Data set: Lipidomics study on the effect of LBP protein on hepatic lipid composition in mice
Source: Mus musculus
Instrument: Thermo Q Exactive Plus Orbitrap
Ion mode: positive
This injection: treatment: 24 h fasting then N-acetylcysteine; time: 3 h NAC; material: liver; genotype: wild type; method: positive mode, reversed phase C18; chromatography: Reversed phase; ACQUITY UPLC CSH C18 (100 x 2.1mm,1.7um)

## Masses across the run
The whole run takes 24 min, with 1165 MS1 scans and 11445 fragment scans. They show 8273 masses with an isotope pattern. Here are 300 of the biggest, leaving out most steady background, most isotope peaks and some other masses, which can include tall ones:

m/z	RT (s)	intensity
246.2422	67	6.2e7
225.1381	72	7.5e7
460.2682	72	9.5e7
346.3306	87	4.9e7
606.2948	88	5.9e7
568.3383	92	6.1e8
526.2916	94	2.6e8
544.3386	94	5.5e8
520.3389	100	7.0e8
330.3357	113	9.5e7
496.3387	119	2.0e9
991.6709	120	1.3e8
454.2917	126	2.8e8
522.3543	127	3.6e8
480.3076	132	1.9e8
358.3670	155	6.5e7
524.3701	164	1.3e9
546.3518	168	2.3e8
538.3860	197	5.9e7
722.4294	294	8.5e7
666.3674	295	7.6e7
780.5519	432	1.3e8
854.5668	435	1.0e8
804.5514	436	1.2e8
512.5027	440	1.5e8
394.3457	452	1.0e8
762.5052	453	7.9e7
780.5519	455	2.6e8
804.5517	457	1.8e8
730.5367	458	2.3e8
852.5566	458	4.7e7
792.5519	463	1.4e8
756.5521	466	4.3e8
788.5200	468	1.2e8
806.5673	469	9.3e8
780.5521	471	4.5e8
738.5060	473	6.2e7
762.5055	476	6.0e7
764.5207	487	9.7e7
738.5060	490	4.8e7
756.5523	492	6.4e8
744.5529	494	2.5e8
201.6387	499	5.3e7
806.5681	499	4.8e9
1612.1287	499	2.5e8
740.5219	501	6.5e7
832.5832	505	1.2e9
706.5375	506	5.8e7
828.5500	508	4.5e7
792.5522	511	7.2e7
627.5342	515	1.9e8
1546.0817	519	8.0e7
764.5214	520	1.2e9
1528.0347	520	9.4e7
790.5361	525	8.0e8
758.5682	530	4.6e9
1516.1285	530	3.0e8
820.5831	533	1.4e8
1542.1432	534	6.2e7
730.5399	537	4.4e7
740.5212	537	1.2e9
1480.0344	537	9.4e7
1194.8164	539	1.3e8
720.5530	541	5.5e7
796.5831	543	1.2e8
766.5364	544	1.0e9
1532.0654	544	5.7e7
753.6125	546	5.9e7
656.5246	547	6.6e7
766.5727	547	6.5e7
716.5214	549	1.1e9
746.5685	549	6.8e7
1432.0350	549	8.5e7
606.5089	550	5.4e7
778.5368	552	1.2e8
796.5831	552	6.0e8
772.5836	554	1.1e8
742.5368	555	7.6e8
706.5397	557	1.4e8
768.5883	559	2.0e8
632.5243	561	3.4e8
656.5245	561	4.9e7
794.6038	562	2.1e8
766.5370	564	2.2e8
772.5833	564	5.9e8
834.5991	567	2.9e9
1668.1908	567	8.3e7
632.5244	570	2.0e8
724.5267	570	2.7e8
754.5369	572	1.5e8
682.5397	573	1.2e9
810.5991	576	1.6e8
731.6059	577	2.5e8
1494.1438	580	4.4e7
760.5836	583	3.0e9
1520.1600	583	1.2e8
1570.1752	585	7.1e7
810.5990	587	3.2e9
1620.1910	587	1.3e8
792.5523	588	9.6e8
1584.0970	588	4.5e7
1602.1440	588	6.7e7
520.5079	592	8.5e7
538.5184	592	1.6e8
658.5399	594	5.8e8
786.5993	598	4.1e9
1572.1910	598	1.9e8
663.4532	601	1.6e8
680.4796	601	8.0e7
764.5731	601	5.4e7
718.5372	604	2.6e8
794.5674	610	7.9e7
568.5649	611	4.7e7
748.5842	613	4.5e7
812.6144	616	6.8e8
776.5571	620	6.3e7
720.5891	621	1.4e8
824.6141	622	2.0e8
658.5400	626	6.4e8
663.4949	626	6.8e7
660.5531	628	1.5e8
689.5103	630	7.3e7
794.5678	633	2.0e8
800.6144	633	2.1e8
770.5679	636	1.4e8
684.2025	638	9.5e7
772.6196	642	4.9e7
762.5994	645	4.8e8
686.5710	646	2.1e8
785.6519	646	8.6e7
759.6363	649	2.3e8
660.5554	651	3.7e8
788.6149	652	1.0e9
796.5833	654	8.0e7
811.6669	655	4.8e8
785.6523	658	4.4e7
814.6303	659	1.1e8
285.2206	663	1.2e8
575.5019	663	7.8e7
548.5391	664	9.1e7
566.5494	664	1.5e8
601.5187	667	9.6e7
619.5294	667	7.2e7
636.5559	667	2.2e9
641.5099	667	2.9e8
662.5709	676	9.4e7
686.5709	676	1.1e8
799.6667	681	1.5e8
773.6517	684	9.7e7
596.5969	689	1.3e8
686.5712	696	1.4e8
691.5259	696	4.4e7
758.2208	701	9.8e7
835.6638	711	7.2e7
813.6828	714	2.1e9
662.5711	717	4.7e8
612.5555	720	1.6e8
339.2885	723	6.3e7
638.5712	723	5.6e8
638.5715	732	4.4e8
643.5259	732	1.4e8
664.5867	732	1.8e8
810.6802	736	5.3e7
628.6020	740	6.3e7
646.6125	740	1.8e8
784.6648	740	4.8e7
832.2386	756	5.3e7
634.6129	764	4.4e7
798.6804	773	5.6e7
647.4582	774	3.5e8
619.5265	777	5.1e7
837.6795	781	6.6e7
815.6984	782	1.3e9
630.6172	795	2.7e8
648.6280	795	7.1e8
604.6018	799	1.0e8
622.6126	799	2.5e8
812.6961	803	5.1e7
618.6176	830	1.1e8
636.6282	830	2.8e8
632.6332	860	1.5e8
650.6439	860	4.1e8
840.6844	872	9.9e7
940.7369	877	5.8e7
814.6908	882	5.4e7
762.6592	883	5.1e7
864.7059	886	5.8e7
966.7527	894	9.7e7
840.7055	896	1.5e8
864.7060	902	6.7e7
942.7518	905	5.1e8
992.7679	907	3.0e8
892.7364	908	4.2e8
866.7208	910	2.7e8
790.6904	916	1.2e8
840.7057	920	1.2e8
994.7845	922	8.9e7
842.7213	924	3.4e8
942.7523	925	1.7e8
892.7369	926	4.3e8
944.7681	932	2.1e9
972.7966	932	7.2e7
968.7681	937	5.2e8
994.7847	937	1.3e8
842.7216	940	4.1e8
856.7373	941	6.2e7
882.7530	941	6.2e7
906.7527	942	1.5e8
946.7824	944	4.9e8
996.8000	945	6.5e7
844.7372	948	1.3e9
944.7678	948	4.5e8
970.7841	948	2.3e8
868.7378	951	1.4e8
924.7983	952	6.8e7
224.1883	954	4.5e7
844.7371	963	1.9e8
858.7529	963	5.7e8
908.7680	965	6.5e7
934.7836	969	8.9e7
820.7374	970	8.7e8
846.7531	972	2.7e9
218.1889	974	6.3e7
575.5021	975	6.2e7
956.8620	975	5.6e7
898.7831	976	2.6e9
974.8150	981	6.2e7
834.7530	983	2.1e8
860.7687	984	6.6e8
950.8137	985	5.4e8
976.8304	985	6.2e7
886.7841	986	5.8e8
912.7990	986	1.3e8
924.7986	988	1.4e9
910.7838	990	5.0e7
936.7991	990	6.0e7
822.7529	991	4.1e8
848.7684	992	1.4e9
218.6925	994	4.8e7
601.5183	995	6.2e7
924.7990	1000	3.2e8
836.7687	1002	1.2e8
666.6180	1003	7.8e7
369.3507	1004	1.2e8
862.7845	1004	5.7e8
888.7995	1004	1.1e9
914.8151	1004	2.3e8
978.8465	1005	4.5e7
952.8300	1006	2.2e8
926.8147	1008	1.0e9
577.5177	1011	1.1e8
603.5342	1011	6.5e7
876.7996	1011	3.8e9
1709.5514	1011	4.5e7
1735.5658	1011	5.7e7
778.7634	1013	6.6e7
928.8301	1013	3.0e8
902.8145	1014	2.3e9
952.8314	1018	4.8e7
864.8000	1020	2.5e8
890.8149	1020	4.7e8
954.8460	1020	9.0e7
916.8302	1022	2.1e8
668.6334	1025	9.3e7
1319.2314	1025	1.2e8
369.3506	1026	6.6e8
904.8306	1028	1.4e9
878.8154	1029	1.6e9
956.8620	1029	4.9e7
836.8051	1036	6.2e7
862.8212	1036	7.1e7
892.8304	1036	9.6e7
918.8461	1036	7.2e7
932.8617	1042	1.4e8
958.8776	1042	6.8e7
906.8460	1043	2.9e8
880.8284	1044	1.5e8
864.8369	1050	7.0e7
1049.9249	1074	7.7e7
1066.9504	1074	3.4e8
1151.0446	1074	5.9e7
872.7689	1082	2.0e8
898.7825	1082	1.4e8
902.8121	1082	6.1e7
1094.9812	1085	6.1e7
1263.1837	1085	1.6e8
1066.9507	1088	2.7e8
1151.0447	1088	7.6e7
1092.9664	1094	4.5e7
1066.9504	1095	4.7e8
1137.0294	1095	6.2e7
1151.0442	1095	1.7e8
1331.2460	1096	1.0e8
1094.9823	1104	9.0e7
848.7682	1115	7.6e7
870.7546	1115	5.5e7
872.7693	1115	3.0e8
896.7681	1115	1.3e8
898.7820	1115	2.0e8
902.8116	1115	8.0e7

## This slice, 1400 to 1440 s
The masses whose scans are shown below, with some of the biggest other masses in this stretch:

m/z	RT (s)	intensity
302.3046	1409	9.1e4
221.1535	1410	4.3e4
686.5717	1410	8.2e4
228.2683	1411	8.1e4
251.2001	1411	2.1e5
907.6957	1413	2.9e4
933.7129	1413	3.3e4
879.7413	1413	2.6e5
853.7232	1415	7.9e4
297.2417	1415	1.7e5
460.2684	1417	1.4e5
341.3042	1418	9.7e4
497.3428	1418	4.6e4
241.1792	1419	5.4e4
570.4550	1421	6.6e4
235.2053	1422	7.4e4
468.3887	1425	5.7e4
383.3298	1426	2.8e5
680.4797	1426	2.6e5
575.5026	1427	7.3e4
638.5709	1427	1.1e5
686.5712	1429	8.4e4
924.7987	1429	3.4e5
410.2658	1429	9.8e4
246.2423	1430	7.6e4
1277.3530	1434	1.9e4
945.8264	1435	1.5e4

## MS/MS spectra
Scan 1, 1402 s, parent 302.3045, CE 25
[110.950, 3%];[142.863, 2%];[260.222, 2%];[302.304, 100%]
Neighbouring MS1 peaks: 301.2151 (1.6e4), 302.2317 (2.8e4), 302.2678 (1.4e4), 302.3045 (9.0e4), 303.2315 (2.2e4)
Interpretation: Best ion formula, uncertain: C18H40NO2+.

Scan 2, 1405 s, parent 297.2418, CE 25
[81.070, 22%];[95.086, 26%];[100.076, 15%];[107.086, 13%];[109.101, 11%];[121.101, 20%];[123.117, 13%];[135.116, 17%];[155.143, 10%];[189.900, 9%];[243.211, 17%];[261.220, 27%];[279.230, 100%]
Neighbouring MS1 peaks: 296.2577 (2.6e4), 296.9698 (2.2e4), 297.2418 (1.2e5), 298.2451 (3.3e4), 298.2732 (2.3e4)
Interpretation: The ion is C18H33O3+.

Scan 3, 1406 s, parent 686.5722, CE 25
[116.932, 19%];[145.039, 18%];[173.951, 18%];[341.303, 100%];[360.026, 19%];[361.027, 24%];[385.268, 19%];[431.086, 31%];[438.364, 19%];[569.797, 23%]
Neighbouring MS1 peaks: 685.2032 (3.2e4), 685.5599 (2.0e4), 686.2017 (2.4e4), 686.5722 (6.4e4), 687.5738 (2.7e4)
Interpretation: The ion is C43H76NO5+. This scan alone may not settle the call.

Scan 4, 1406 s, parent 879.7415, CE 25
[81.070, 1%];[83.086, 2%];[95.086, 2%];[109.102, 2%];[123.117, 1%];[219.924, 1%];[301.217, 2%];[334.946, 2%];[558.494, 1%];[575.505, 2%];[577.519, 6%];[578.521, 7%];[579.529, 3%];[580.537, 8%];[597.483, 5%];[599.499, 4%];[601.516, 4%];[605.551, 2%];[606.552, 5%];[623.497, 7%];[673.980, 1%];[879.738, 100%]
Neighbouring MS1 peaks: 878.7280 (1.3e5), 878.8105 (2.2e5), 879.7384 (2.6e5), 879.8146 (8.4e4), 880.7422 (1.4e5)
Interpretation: By mass alone: 123.117 C9H15+, 109.102 C8H13+, 95.086 C7H11+, 83.086 C6H11+, 81.070 C6H9+.

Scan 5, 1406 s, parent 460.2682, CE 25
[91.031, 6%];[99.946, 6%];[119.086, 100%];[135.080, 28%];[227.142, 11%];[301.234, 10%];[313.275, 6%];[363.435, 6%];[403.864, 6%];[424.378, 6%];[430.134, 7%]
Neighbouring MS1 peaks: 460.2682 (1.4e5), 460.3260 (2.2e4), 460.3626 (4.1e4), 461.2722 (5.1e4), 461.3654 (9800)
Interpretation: Best ion formula, uncertain: C26H38NO6+. This scan alone may not settle the call.
Peak formulas, by exact mass: 135.080 = C9H11O+; 119.086 = C9H11+

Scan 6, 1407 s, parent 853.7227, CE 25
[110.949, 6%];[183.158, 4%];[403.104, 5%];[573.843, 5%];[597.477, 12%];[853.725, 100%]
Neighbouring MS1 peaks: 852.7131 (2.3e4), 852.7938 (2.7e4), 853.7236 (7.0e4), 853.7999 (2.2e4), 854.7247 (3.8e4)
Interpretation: The ion is C53H98NaO6+. This ion alone may not settle the call.

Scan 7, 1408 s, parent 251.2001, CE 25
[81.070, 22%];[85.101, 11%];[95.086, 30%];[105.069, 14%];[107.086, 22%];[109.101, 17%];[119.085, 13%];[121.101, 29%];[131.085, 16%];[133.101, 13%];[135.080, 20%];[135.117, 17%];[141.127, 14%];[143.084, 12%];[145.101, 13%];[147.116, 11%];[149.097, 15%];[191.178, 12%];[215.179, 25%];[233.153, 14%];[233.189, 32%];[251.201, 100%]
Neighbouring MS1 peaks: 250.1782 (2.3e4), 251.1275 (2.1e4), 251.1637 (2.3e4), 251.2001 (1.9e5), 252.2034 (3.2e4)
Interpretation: The ion is C16H27O2+.
Peak formulas, by exact mass: 251.201 = C16H27O2+ precursor; 215.179 = C16H23+ (2 H2O lost); 149.097 = C10H13O+; 135.117 = C10H15+; 135.080 = C9H11O+; 133.101 = C10H13+; 131.085 = C10H11+; 121.101 = C9H13+; 119.085 = C9H11+; 109.101 = C8H13+; 107.086 = C8H11+; 105.069 = C8H9+; 95.086 = C7H11+; 85.101 = C6H13+; 81.070 = C6H9+

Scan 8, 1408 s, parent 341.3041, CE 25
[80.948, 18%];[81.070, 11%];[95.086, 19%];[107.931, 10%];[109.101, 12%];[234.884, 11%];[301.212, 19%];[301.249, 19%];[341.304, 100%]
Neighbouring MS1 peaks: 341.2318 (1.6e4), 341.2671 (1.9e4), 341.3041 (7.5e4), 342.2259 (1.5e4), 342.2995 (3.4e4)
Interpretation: The ion is C21H41O3+. This scan alone may not settle the call.

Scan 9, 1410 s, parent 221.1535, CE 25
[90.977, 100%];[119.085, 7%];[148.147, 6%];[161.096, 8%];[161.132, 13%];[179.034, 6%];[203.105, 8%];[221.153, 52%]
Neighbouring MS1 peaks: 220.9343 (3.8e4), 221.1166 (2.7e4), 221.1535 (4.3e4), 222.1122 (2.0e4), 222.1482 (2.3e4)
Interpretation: Best ion formula, uncertain: C14H21O2+. This spectrum alone may not be enough to confirm it. Some main peaks are unassigned, so the spectrum may be mixed. The spectrum may be mixed.

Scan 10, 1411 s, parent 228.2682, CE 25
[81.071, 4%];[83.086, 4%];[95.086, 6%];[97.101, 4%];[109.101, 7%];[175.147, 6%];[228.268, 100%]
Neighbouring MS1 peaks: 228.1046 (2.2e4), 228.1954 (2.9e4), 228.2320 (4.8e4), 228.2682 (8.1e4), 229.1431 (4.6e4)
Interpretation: Best ion formula, uncertain: C15H34N+. The spectrum may be mixed.

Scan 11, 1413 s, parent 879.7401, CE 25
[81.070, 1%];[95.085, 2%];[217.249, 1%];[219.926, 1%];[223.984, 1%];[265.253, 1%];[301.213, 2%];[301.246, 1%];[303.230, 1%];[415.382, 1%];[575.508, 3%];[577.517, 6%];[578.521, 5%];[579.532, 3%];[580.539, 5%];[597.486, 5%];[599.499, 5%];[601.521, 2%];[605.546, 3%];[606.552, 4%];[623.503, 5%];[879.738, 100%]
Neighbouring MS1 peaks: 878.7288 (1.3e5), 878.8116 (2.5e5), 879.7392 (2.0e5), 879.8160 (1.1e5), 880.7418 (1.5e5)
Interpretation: By mass alone: 95.085 C7H11+, 81.070 C6H9+.

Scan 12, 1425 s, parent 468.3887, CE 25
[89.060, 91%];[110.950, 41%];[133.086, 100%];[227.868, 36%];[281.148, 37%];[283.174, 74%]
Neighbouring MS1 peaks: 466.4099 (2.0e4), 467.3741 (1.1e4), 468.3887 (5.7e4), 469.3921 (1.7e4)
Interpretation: Best ion formula, uncertain: C24H54NO7+. This spectrum alone may not be enough to confirm it.
Ranked candidates for C24H50O7 [M+NH4]+: CCCCCCCCCCOCC(C)OCC(C)OCCOCCOCCOCCO (in silico): 0.11; something else: 0.89

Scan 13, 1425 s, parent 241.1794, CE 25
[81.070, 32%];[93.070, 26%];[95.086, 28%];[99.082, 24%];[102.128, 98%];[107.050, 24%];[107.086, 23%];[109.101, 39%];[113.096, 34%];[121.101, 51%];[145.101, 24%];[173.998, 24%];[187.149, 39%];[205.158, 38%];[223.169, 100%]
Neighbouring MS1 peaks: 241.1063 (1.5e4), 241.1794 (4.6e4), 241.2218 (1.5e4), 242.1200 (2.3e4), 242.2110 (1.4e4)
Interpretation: The ion is C14H25O3+.
Peak formulas, by exact mass: 223.169 = C14H23O2+ (H2O lost); 187.149 = C14H19+ (3 H2O lost); 145.101 = C11H13+; 121.101 = C9H13+; 113.096 = C7H13O+; 109.101 = C8H13+; 107.086 = C8H11+; 99.082 = C6H11O+; 95.086 = C7H11+; 93.070 = C7H9+; 81.070 = C6H9+

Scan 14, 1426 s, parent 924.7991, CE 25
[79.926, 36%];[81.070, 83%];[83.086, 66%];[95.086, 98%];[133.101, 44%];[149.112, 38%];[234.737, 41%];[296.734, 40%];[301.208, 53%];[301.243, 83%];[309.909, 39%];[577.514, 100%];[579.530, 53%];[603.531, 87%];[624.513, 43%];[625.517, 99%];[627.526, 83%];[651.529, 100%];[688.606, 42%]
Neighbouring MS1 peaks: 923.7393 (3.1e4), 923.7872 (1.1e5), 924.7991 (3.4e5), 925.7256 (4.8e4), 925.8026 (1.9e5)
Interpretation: The ion is C59H106NO6+.

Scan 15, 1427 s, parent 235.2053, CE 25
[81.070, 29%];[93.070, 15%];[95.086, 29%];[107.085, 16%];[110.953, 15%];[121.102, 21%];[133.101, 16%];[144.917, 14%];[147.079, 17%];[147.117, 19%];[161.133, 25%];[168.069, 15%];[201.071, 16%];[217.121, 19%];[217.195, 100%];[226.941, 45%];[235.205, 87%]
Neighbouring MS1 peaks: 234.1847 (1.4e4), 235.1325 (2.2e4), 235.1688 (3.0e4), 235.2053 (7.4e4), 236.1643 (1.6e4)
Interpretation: Best ion formula, uncertain: C16H27O+.
Peak formulas, by exact mass: 235.205 = C16H27O+ precursor; 217.195 = C16H25+ (H2O lost); 161.133 = C12H17+ (C4H10O lost); 147.117 = C11H15+ (C5H12O lost); 133.101 = C10H13+; 121.102 = C9H13+; 107.085 = C8H11+; 95.086 = C7H11+; 93.070 = C7H9+; 81.070 = C6H9+

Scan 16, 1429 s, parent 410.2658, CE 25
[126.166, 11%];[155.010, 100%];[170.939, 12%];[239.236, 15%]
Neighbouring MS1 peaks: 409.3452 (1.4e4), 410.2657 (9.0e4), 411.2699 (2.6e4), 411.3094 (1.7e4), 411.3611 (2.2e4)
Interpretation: Likely CPA(16:0/0:0), CCCCCCCCCCCCCCCC(=O)OCC1COP(=O)(O)O1 or a close isomer (C19H37O6P, [M+NH4]+).
Peak formulas, by exact mass: 155.010 = C3H8O5P+

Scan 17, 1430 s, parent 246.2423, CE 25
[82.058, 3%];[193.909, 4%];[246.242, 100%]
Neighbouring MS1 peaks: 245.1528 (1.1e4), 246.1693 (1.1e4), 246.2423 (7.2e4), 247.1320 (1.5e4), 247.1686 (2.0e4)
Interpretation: The ion is C14H32NO2+. This scan alone may not settle the call.

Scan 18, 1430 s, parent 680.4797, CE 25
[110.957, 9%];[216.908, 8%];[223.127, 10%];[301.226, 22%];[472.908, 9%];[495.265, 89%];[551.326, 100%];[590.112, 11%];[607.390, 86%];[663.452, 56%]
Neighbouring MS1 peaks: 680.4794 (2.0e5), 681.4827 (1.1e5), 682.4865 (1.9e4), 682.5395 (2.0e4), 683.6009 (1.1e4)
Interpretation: The ion is C42H67NO4P+. This ion alone may not settle the call.

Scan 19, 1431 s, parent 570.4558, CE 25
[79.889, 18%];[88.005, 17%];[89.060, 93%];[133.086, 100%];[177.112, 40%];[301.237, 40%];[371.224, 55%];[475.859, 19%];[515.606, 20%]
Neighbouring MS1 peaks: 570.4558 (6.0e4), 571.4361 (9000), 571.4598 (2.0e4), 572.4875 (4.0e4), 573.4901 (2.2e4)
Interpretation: Ion C29H64NO9+, likely [M+NH4]+ of C29H60O9; structure open. Likely class: Organooxygen compounds.
Ranked candidates for C29H60O9 [M+NH4]+: CCCCCCCCCCCC(C)OCCOCCOCCOCCOCCOCCOCCOCCO: 0.26; CCCCCCCCCCCCCOCCOCCOCCOCCOCCOCCOCCOCCO: 0.14; CCCCCCCCCCC(CC)OCCOCCOCCOCCOCCOCCOCCOCCO (in silico): 0.04; CCCCCCC(CCCCCC)OCCOCCOCCOCCOCCOCCOCCOCCO (in silico): 0.03; something else: 0.53
Peak formulas, by exact mass: 301.237 = C17H33O4+; 177.112 = C8H17O4+; 133.086 = C6H13O3+; 89.060 = C4H9O2+

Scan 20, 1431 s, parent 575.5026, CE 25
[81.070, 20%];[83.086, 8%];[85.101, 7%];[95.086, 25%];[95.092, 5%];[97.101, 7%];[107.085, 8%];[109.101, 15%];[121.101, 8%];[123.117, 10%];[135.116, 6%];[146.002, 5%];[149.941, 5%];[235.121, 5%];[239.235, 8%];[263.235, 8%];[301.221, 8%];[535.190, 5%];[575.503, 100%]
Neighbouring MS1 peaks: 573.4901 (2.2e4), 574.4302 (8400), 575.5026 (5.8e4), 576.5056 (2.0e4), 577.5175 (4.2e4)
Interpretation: Best ion formula, uncertain: C37H67O4+. This spectrum alone may not be enough to confirm it.
Peak formulas, by exact mass: 575.503 = C37H67O4+ precursor; 135.116 = C10H15+; 123.117 = C9H15+; 121.101 = C9H13+; 109.101 = C8H13+; 107.085 = C8H11+; 97.101 = C7H13+; 95.086 = C7H11+; 85.101 = C6H13+; 83.086 = C6H11+; 81.070 = C6H9+

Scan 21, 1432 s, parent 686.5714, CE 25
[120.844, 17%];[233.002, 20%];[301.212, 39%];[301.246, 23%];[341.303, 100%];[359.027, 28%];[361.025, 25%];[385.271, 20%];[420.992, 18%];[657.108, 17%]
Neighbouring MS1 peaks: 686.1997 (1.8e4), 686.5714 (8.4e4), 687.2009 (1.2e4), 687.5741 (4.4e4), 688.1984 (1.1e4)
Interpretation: The ion is C43H76NO5+. This scan alone may not settle the call.

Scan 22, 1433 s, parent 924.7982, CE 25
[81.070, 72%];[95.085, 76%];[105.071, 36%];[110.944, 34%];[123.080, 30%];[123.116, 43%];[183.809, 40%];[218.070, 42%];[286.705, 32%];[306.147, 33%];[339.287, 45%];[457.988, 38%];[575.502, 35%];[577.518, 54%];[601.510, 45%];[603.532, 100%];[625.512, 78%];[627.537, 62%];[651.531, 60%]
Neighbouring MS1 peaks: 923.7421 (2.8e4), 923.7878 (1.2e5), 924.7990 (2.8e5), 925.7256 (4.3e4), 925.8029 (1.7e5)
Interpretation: The ion is C59H106NO6+. Likely class: Glycerolipids.
Peak formulas, by exact mass: 627.537 = C41H71O4+; 601.510 = C38H67NO4+•; 577.518 = C37H69O4+; 575.502 = C37H67O4+; 306.147 = C17H22O5+•; 123.116 = C9H15+; 123.080 = C8H11O+; 105.071 = C8H9+; 95.085 = C7H11+; 81.070 = C6H9+

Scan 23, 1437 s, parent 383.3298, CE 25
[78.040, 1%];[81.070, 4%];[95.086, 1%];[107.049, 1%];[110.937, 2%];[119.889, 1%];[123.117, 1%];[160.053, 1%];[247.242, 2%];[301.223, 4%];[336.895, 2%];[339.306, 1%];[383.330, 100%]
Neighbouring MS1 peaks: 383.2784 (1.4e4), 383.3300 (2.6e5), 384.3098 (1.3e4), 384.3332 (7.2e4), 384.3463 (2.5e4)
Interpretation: Best ion formula, uncertain: C27H43O+.
Ranked candidates for C27H42O [M+H]+: 3,5-cholestadien-7-one, CC(C)CCCC(C)C1CCC2C3C(=O)C=C4C=CCCC4(C)C3CCC12C: 0.29; CC(C)CCCC(C)C1CCC2C3C(C=O)=C4C=CCCC4(C)C3CCC12C: 0.07; CC(C)CCCC(C)C1CCC2C3CC=C4C(=O)C=CCC4(C)C3CCC12C: 0.03; something else: 0.61
Peak formulas, by exact mass: 383.330 = C27H43O+ precursor; 339.306 = C25H39+ (C2H4O lost); 247.242 = C18H31+; 123.117 = C9H15+; 107.049 = C7H7O+; 95.086 = C7H11+; 81.070 = C6H9+

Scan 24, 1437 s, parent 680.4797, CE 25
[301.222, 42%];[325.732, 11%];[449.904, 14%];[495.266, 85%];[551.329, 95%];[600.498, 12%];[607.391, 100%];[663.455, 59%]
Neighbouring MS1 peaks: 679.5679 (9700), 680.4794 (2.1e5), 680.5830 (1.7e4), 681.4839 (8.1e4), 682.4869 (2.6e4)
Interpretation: Likely Tris(2,4-di-tert-butylphenyl)phosphate, CC(C)(C)c1ccc(OP(=O)(Oc2ccc(C(C)(C)C)cc2C(C)(C)C)Oc2ccc(C(C)(C)C)cc2C(C)(C)C)c(C(C)(C)C)c1 or a close isomer (C42H63O4P, [M+NH4]+).
Ranked candidates for C42H63O4P [M+NH4]+: Tris(2,4-di-tert-butylphenyl)phosphate, CC(C)(C)c1ccc(OP(=O)(Oc2ccc(C(C)(C)C)cc2C(C)(C)C)Oc2ccc(C(C)(C)C)cc2C(C)(C)C)c(C(C)(C)C)c1: 0.36; tris(3,5-ditert-butylphenyl) phosphate, CC(C)(C)c1cc(OP(=O)(Oc2cc(C(C)(C)C)cc(C(C)(C)C)c2)Oc2cc(C(C)(C)C)cc(C(C)(C)C)c2)cc(C(C)(C)C)c1: 0.04; something else: 0.60
Peak formulas, by exact mass: 663.455 = C42H64O4P+ (NH3 lost); 607.391 = C38H56O4P+ (C4H11N lost); 551.329 = C34H48O4P+; 495.266 = C30H40O4P+

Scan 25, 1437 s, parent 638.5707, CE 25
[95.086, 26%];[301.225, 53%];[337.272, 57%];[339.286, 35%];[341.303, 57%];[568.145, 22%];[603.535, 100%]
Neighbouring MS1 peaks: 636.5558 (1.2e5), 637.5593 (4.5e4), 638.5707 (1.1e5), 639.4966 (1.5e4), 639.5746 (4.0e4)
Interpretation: The ion is C39H76NO5+. This scan alone may not settle the call.
Peak formulas, by exact mass: 603.535 = C39H71O4+ (H2O + NH3 lost); 95.086 = C7H11+

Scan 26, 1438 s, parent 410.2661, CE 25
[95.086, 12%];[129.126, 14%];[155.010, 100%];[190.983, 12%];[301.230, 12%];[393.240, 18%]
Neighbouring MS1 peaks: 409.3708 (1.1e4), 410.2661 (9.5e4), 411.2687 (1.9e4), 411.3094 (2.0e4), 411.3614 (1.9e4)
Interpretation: Likely CPA(16:0/0:0), CCCCCCCCCCCCCCCC(=O)OCC1COP(=O)(O)O1 or a close isomer (C19H37O6P, [M+NH4]+). This scan alone may not settle the call.
Peak formulas, by exact mass: 393.240 = C19H38O6P+ (NH3 lost); 155.010 = C3H8O5P+; 95.086 = C7H11+

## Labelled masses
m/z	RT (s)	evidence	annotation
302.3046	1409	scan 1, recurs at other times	tentatively C18H40NO2+ (perhaps background, or a peak's tail)
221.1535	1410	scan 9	tentatively C14H21O2+ (the spectrum may be mixed)
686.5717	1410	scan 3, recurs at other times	probably C43H76NO5+ (perhaps background, or a peak's tail)
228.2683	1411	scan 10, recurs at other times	tentatively C15H34N+ (the spectrum may be mixed) (perhaps background, or a peak's tail)
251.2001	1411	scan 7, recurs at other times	C16H27O2+ (perhaps background, or a peak's tail)
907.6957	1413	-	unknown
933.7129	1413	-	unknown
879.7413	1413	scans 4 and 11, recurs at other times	unknown (perhaps background, or a peak's tail)
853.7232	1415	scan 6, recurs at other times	probably C53H98NaO6+ (perhaps background, or a peak's tail)
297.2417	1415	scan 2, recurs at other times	probably C18H33O3+ (perhaps background, or a peak's tail)
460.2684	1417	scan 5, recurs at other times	tentatively C26H38NO6+ (perhaps background, or a peak's tail)
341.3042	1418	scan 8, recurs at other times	probably C21H41O3+ (perhaps background, or a peak's tail)
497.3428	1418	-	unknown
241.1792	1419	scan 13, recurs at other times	C14H25O3+ (perhaps background, or a peak's tail)
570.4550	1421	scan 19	probably C29H60O9 [M+NH4]+
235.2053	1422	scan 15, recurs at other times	tentatively C16H27O+ (perhaps background, or a peak's tail)
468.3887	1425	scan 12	tentatively C24H54NO7+
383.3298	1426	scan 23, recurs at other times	tentatively C27H43O+ (perhaps background, or a peak's tail)
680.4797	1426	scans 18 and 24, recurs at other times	likely Tris(2,4-di-tert-butylphenyl)phosphate or an isomer, C42H63O4P [M+NH4]+, usually a lab contaminant (perhaps background, or a peak's tail)
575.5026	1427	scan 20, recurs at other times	tentatively C37H67O4+ (perhaps background, or a peak's tail)
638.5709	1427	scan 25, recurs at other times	probably C39H76NO5+ (perhaps background, or a peak's tail)
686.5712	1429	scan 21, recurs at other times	probably C43H76NO5+ (perhaps background, or a peak's tail)
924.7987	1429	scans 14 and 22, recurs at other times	probably C59H106NO6+ (perhaps background, or a peak's tail)
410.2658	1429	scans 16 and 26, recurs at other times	likely CPA(16:0/0:0) or an isomer, C19H37O6P [M+NH4]+ (perhaps background, or a peak's tail)
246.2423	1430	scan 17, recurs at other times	probably C14H32NO2+ (perhaps background, or a peak's tail)
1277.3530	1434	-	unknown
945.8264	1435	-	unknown